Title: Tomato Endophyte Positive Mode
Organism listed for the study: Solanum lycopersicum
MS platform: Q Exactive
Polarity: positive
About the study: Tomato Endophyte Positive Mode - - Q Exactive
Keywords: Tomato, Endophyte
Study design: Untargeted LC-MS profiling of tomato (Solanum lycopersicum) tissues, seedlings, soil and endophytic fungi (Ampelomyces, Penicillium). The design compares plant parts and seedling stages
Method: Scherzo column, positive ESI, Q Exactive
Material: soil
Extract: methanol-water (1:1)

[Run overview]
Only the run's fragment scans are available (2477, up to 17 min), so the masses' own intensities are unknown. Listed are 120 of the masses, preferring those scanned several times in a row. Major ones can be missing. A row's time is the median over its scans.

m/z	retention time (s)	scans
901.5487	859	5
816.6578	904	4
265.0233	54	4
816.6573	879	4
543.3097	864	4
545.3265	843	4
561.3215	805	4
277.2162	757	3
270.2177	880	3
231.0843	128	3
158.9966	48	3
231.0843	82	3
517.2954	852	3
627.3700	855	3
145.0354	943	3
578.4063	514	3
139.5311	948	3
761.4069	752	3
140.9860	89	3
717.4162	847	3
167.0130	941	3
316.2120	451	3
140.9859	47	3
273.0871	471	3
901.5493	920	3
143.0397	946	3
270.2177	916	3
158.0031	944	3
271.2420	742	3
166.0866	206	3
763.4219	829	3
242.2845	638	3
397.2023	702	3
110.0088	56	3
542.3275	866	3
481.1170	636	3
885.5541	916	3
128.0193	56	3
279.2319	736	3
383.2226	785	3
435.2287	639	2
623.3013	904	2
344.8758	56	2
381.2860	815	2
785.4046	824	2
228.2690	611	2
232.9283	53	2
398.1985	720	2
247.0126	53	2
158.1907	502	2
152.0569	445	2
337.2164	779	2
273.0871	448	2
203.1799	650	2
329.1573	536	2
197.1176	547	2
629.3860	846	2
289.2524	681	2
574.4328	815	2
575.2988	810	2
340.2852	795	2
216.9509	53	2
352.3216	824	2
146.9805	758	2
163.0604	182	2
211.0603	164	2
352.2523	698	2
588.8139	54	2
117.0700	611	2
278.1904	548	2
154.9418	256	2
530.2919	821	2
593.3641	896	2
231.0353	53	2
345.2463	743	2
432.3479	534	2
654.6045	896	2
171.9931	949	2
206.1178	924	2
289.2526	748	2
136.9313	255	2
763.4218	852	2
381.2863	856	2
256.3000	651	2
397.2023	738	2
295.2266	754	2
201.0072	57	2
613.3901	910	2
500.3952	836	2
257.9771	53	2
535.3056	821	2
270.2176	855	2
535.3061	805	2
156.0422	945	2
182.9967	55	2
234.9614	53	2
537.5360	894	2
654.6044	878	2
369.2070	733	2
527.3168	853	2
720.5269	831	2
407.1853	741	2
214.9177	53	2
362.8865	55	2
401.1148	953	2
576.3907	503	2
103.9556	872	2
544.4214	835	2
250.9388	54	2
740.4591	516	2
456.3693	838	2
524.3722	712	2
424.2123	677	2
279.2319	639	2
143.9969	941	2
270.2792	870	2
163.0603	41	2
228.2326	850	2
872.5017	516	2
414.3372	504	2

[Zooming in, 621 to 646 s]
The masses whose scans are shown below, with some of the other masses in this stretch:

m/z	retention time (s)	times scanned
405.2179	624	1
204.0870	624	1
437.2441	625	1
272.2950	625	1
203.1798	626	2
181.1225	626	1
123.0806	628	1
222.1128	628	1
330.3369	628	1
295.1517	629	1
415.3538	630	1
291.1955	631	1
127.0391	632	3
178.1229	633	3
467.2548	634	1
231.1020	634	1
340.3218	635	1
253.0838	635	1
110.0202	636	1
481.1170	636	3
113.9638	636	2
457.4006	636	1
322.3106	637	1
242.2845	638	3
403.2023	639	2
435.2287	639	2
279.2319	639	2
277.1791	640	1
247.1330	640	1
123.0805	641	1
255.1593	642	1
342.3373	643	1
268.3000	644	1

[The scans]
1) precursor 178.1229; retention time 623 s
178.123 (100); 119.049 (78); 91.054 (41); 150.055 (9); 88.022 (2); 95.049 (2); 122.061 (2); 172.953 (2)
Fragment formulas: 119.049 C8H7O+, 91.054 C7H7+. Ion formula C11H16NO+; adduct and structure open. Estimated probability 1.00.
Possible structures for C11H16NO [M]+ (probability): [(E)-2-(4-hydroxyphenyl)ethenyl]-trimethylazanium, C[N+](C)(C)C=Cc1ccc(O)cc1 (12%); trimethyl(phenacyl)azanium, C[N+](C)(C)CC(=O)c1ccccc1 (10%); trimethyl-(4-methylbenzoyl)azanium, Cc1ccc(C(=O)[N+](C)(C)C)cc1 (6%); (2-formylphenyl)methyl-trimethylazanium, C[N+](C)(C)Cc1ccccc1C=O (5%); other (67%)

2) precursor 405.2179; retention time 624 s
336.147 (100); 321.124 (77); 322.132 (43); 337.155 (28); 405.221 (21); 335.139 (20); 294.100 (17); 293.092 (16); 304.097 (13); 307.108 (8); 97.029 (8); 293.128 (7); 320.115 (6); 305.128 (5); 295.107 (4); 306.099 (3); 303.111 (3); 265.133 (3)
Assigned ions: 337.155 C20H21N2O3+, 335.139 C20H19N2O3+, 321.124 C19H17N2O3+, 293.092 C17H13N2O3+. Best ion formula, uncertain: C25H29N2O3+. Estimated probability 0.58.

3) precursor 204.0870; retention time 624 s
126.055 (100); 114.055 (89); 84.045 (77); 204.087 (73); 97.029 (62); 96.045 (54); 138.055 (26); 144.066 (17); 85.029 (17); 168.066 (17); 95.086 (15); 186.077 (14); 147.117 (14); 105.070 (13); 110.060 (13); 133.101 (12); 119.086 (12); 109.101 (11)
Fragments: 126.055 C6H8NO2+, 114.055 C5H8NO2+, 97.029 C5H5O2+, 84.045 C4H6NO+. Ion formula C8H14NO5+; adduct and structure open. Estimated probability 1.00. Class: Organooxygen compounds.

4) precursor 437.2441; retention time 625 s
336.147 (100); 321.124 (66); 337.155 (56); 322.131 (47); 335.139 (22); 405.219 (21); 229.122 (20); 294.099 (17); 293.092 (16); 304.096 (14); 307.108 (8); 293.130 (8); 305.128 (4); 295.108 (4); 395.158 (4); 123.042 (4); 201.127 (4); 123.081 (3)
Fragment formulas: 405.219 C25H29N2O3+, 337.155 C20H21N2O3+, 335.139 C20H19N2O3+, 321.124 C19H17N2O3+. Ion C26H33N2O4+, likely [M+H]+ of C26H32N2O4; structure open. Estimated probability 0.83.

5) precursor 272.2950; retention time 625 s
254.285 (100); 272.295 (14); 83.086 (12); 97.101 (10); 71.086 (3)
Fragments: 254.285 C17H36N+, 97.101 C7H13+, 83.086 C6H11+. Tentatively the lipid SPB 17:0;O (C17H37NO, [M+H]+). Estimated probability 0.79.

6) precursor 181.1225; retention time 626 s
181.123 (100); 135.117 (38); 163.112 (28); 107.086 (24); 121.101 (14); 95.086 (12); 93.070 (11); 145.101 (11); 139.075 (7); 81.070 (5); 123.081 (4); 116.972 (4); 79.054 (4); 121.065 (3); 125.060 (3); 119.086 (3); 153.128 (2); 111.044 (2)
Neutral losses: H2O (water) to 163.112, CH2O2 (formic acid (or H2O + CO)) to 135.117. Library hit: Dihydroactinidiolide; C11H16O2; [M+H]+; O=C1C=C2C(C)(C)CCCC2(C)O1. Class: Benzofurans.

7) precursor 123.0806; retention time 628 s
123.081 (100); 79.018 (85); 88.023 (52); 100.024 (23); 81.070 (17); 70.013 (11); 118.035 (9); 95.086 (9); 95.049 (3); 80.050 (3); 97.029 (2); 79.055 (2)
Fragment formulas: 81.070 C6H9+, 79.018 C5H3O+. Ion C8H11O+, likely [M+H]+ of C8H10O; structure open. Estimated probability 0.99.
Possible structures for C8H10O [M+H]+ (probability): 4-Ethylphenol, CCc1ccc(O)cc1 (13%); 1-Phenylethanol, CC(O)c1ccccc1 (5%); 2-Methylbenzyl alcohol, Cc1ccccc1CO (4%); 2,6-Xylenol, Cc1cccc(C)c1O (3%); other (75%)

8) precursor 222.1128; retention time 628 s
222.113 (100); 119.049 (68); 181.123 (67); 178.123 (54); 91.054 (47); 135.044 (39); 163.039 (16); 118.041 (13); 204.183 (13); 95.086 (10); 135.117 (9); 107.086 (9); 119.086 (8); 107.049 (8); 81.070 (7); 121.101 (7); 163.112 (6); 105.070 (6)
Ion formula C12H16NO3+; adduct and structure open. Estimated probability 0.97.

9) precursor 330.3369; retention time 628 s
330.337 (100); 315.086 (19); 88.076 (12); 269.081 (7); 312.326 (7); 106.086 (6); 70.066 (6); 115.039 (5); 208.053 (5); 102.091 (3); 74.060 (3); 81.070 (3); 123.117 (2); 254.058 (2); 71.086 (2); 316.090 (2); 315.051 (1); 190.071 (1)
Assigned ions: 312.326 C20H42NO+, 88.076 C4H10NO+. Ion C20H44NO2+, likely [M+H]+ of C20H43NO2; structure open. Estimated probability 0.77.
Possible structures (probability): 2-[hexadecyl(2-hydroxyethyl)amino]ethanol, CCCCCCCCCCCCCCCCN(CCO)CCO as [M+H]+ (32%); eicosanoate, CCCCCCCCCCCCCCCCCCCC(=O)O as [M+NH4]+ (6%); other (62%)

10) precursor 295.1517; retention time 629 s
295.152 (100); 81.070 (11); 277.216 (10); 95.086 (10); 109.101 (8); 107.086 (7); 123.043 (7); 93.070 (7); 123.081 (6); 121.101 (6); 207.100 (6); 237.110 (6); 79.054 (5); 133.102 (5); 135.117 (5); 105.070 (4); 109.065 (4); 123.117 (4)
Peaks explained: 95.086 C7H11+, 81.070 C6H9+. Best ion formula, uncertain: C14H24NaO5+. Estimated probability 0.52.

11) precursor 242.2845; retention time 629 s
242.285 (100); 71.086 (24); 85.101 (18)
Fragment formulas: 85.101 C6H13+, 71.086 C5H11+. Ion formula C16H36N+; adduct and structure open. Estimated probability 1.00. Class: Organonitrogen compounds.

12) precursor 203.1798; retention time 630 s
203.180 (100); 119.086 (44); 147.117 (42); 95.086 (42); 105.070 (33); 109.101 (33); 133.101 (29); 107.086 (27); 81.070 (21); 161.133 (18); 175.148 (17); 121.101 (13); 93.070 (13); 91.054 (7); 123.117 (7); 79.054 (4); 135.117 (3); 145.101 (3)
Fragment formulas: 147.117 C11H15+, 119.086 C9H11+, 105.070 C8H9+, 95.086 C7H11+. Ion formula C15H23+; adduct and structure open. Estimated probability 1.00.

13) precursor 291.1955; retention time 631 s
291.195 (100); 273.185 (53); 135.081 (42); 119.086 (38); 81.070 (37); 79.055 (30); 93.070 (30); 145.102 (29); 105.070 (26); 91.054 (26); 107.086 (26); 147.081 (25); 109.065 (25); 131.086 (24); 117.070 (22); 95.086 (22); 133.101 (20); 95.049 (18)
Fragments: 273.185 C18H25O2+, 135.081 C9H11O+, 119.086 C9H11+. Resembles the [M+H]+ spectrum of 8-[3-oxo-2-[(E)-pent-2-enyl]cyclopenten-1-yl]octanoic acid (CCC=CCC1=C(CCCCCCCC(=O)O)CCC1=O, m/z 293.2111); the precursor differs by -H2. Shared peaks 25, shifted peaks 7. Likely C18H26O3, observed as [M+H]+. Probably two fewer hydrogens (one more ring or double bond); the site is not known. The link is tentative.

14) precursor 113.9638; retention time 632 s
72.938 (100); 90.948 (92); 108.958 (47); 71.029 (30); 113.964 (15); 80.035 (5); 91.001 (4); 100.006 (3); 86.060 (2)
Reads as iron adduct ion (FeC2H4NO+). Estimated probability 0.97.

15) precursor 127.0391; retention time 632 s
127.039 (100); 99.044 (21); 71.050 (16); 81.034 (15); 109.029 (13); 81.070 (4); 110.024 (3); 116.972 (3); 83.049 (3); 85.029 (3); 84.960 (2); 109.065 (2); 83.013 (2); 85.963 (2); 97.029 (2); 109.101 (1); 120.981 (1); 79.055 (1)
Peaks explained: 99.044 C5H7O2+, 81.034 C5H5O+, 71.050 C4H7O+. Ion formula C6H7O3+; adduct and structure open. Estimated probability 1.00.

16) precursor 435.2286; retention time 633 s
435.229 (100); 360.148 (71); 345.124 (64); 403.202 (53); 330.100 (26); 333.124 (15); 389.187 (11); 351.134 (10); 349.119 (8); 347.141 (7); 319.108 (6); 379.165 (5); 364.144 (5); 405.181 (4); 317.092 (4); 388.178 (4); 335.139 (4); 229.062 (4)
Precursor loses CH4O to 403.202, C2H6O to 389.187.

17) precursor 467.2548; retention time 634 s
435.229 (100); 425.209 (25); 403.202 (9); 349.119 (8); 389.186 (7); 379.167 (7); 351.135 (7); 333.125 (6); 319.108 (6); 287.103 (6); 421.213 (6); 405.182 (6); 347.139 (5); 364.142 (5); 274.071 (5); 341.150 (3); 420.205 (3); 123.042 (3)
Precursor loses CH4O to 435.229, C3H6 to 425.209.

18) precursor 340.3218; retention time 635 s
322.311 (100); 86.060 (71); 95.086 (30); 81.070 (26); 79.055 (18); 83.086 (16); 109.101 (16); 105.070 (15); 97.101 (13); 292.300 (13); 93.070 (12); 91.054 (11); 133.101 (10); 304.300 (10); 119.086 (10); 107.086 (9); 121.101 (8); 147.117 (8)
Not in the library, but it fragments like SPB 17:1;O2 offset by +54.0470 = +C4H6. (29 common, 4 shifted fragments) So [M+H]+ of C21H41NO2. The link is tentative.

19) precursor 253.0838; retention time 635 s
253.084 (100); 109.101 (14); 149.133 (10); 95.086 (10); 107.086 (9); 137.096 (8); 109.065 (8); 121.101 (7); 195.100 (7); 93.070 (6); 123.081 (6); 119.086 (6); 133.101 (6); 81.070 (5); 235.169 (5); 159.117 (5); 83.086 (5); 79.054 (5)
Ion formula C14H14NaO3+; adduct and structure open. This ion alone may not settle the call. Estimated probability 0.98.

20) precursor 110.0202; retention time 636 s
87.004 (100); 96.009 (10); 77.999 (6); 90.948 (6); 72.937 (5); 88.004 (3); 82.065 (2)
Reads as inorganic or metal-containing ion. Estimated probability 0.92.

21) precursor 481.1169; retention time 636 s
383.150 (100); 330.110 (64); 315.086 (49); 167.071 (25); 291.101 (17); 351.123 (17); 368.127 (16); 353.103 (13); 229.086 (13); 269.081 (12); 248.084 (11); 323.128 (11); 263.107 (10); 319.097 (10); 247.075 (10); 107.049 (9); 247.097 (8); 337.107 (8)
Reads as metal adduct ion. Estimated probability 0.57.

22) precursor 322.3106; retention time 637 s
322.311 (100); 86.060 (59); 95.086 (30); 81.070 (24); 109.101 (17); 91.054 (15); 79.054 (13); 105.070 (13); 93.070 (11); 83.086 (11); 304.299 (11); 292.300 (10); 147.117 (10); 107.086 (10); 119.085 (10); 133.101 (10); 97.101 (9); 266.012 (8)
Comes out with scan 18, and the two masses fit one molecule, C21H41NO2, as [M+H]+ there and [M+H-H2O]+ here. The ion is then C21H40NO+.

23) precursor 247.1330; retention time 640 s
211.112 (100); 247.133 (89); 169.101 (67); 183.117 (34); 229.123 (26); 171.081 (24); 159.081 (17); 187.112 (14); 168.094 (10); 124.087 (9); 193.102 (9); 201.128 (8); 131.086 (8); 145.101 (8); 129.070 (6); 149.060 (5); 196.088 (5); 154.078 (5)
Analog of 14-Hydroxy-Parthenolide (C=C1C(=O)OC2C1CCC(CO)=CCCC1(C)OC21); mass difference -18.0106, -H2O. (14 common, 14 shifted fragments) That gives C15H19O3+. The link is tentative.

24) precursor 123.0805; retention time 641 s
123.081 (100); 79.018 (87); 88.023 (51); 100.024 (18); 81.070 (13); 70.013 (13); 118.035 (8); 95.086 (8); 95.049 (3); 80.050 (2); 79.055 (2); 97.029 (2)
Ion C8H11O+, likely [M+H]+ of C8H10O; structure open. Estimated probability 0.99.
Possible structures for C8H10O [M+H]+ (probability): 4-Ethylphenol, CCc1ccc(O)cc1 (13%); 1-Phenylethanol, CC(O)c1ccccc1 (5%); 2-Methylbenzyl alcohol, Cc1ccccc1CO (4%); 2,6-Xylenol, Cc1cccc(C)c1O (3%); other (75%)

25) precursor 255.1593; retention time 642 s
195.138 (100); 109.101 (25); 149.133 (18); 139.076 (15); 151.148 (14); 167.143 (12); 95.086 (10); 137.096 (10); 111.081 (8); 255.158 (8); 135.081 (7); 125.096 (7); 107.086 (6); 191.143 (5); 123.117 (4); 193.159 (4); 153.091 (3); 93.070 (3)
Fragments: 195.138 C12H19O2+, 167.143 C11H19O+, 151.148 C11H19+, 149.133 C11H17+, 139.076 C8H11O2+, 109.101 C8H13+. Ion formula C14H23O4+; adduct and structure open. Estimated probability 0.99.

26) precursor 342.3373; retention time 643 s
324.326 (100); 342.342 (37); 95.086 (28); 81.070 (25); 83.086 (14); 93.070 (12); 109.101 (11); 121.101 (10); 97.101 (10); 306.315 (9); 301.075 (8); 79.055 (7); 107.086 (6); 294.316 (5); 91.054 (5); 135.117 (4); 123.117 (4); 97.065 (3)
Fragment formulas: 324.326 C21H42NO+, 95.086 C7H11+, 81.070 C6H9+. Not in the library, but it fragments like SPB 17:1;O2 offset by +56.0626 = +C4H8. (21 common, 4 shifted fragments) Likely C21H43NO2, observed as [M+H]+. Treat the relationship as a lead only.

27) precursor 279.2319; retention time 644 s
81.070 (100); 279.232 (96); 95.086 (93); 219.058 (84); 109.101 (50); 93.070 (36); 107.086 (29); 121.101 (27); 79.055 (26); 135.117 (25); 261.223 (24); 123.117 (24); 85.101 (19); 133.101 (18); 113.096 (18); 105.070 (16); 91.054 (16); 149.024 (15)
Assigned product ions: 109.101 C8H13+, 95.086 C7H11+, 93.070 C7H9+, 81.070 C6H9+. Ion formula C18H31O2+; adduct and structure open. Estimated probability 1.00.

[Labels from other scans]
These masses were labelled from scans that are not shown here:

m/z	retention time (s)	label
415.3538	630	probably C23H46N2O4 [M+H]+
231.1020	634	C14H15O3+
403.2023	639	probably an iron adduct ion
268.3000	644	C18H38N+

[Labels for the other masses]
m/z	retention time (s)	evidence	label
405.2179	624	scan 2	tentatively C25H29N2O3+
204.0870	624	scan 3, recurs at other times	C8H14NO5+ (perhaps background, or a peak's tail)
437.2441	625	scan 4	probably C26H32N2O4 [M+H]+
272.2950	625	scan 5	tentatively SPB 17:0;O, C17H37NO [M+H]+
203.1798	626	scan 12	C15H23+
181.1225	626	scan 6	putatively Dihydroactinidiolide, C11H16O2 [M+H]+
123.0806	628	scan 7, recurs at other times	probably C8H10O [M+H]+ (perhaps background, or a peak's tail)
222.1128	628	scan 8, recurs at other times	C12H16NO3+ (perhaps background, or a peak's tail)
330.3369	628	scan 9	probably C20H43NO2 [M+H]+
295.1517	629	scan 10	tentatively C14H24NaO5+
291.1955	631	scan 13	probably C18H26O3 [M+H]+
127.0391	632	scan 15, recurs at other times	C6H7O3+ (perhaps background, or a peak's tail)
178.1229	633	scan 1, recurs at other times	C11H16NO+ (perhaps background, or a peak's tail)
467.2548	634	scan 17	unknown
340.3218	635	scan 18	probably C21H41NO2 [M+H]+
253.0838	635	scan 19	probably C14H14NaO3+
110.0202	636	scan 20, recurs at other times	probably an inorganic or metal-containing ion (perhaps background, or a peak's tail)
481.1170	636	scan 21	probably a metal adduct ion
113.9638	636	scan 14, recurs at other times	probably an iron adduct ion (perhaps background, or a peak's tail)
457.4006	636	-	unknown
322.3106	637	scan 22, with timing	probably [M+H-H2O]+ of the molecule that gives 340.3218 (C21H41NO2)
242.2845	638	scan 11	C16H36N+
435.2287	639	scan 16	unknown
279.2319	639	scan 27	C18H31O2+
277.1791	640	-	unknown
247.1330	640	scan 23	C15H19O3+
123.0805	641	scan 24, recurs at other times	probably C8H10O [M+H]+ (perhaps background, or a peak's tail)
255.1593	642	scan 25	C14H23O4+
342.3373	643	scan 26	probably C21H43NO2 [M+H]+

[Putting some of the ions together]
- At 635 s, 2 masses probably come from one molecule, C21H41NO2: 340.3218 [M+H]+ and 322.3106 [M+H-H2O]+.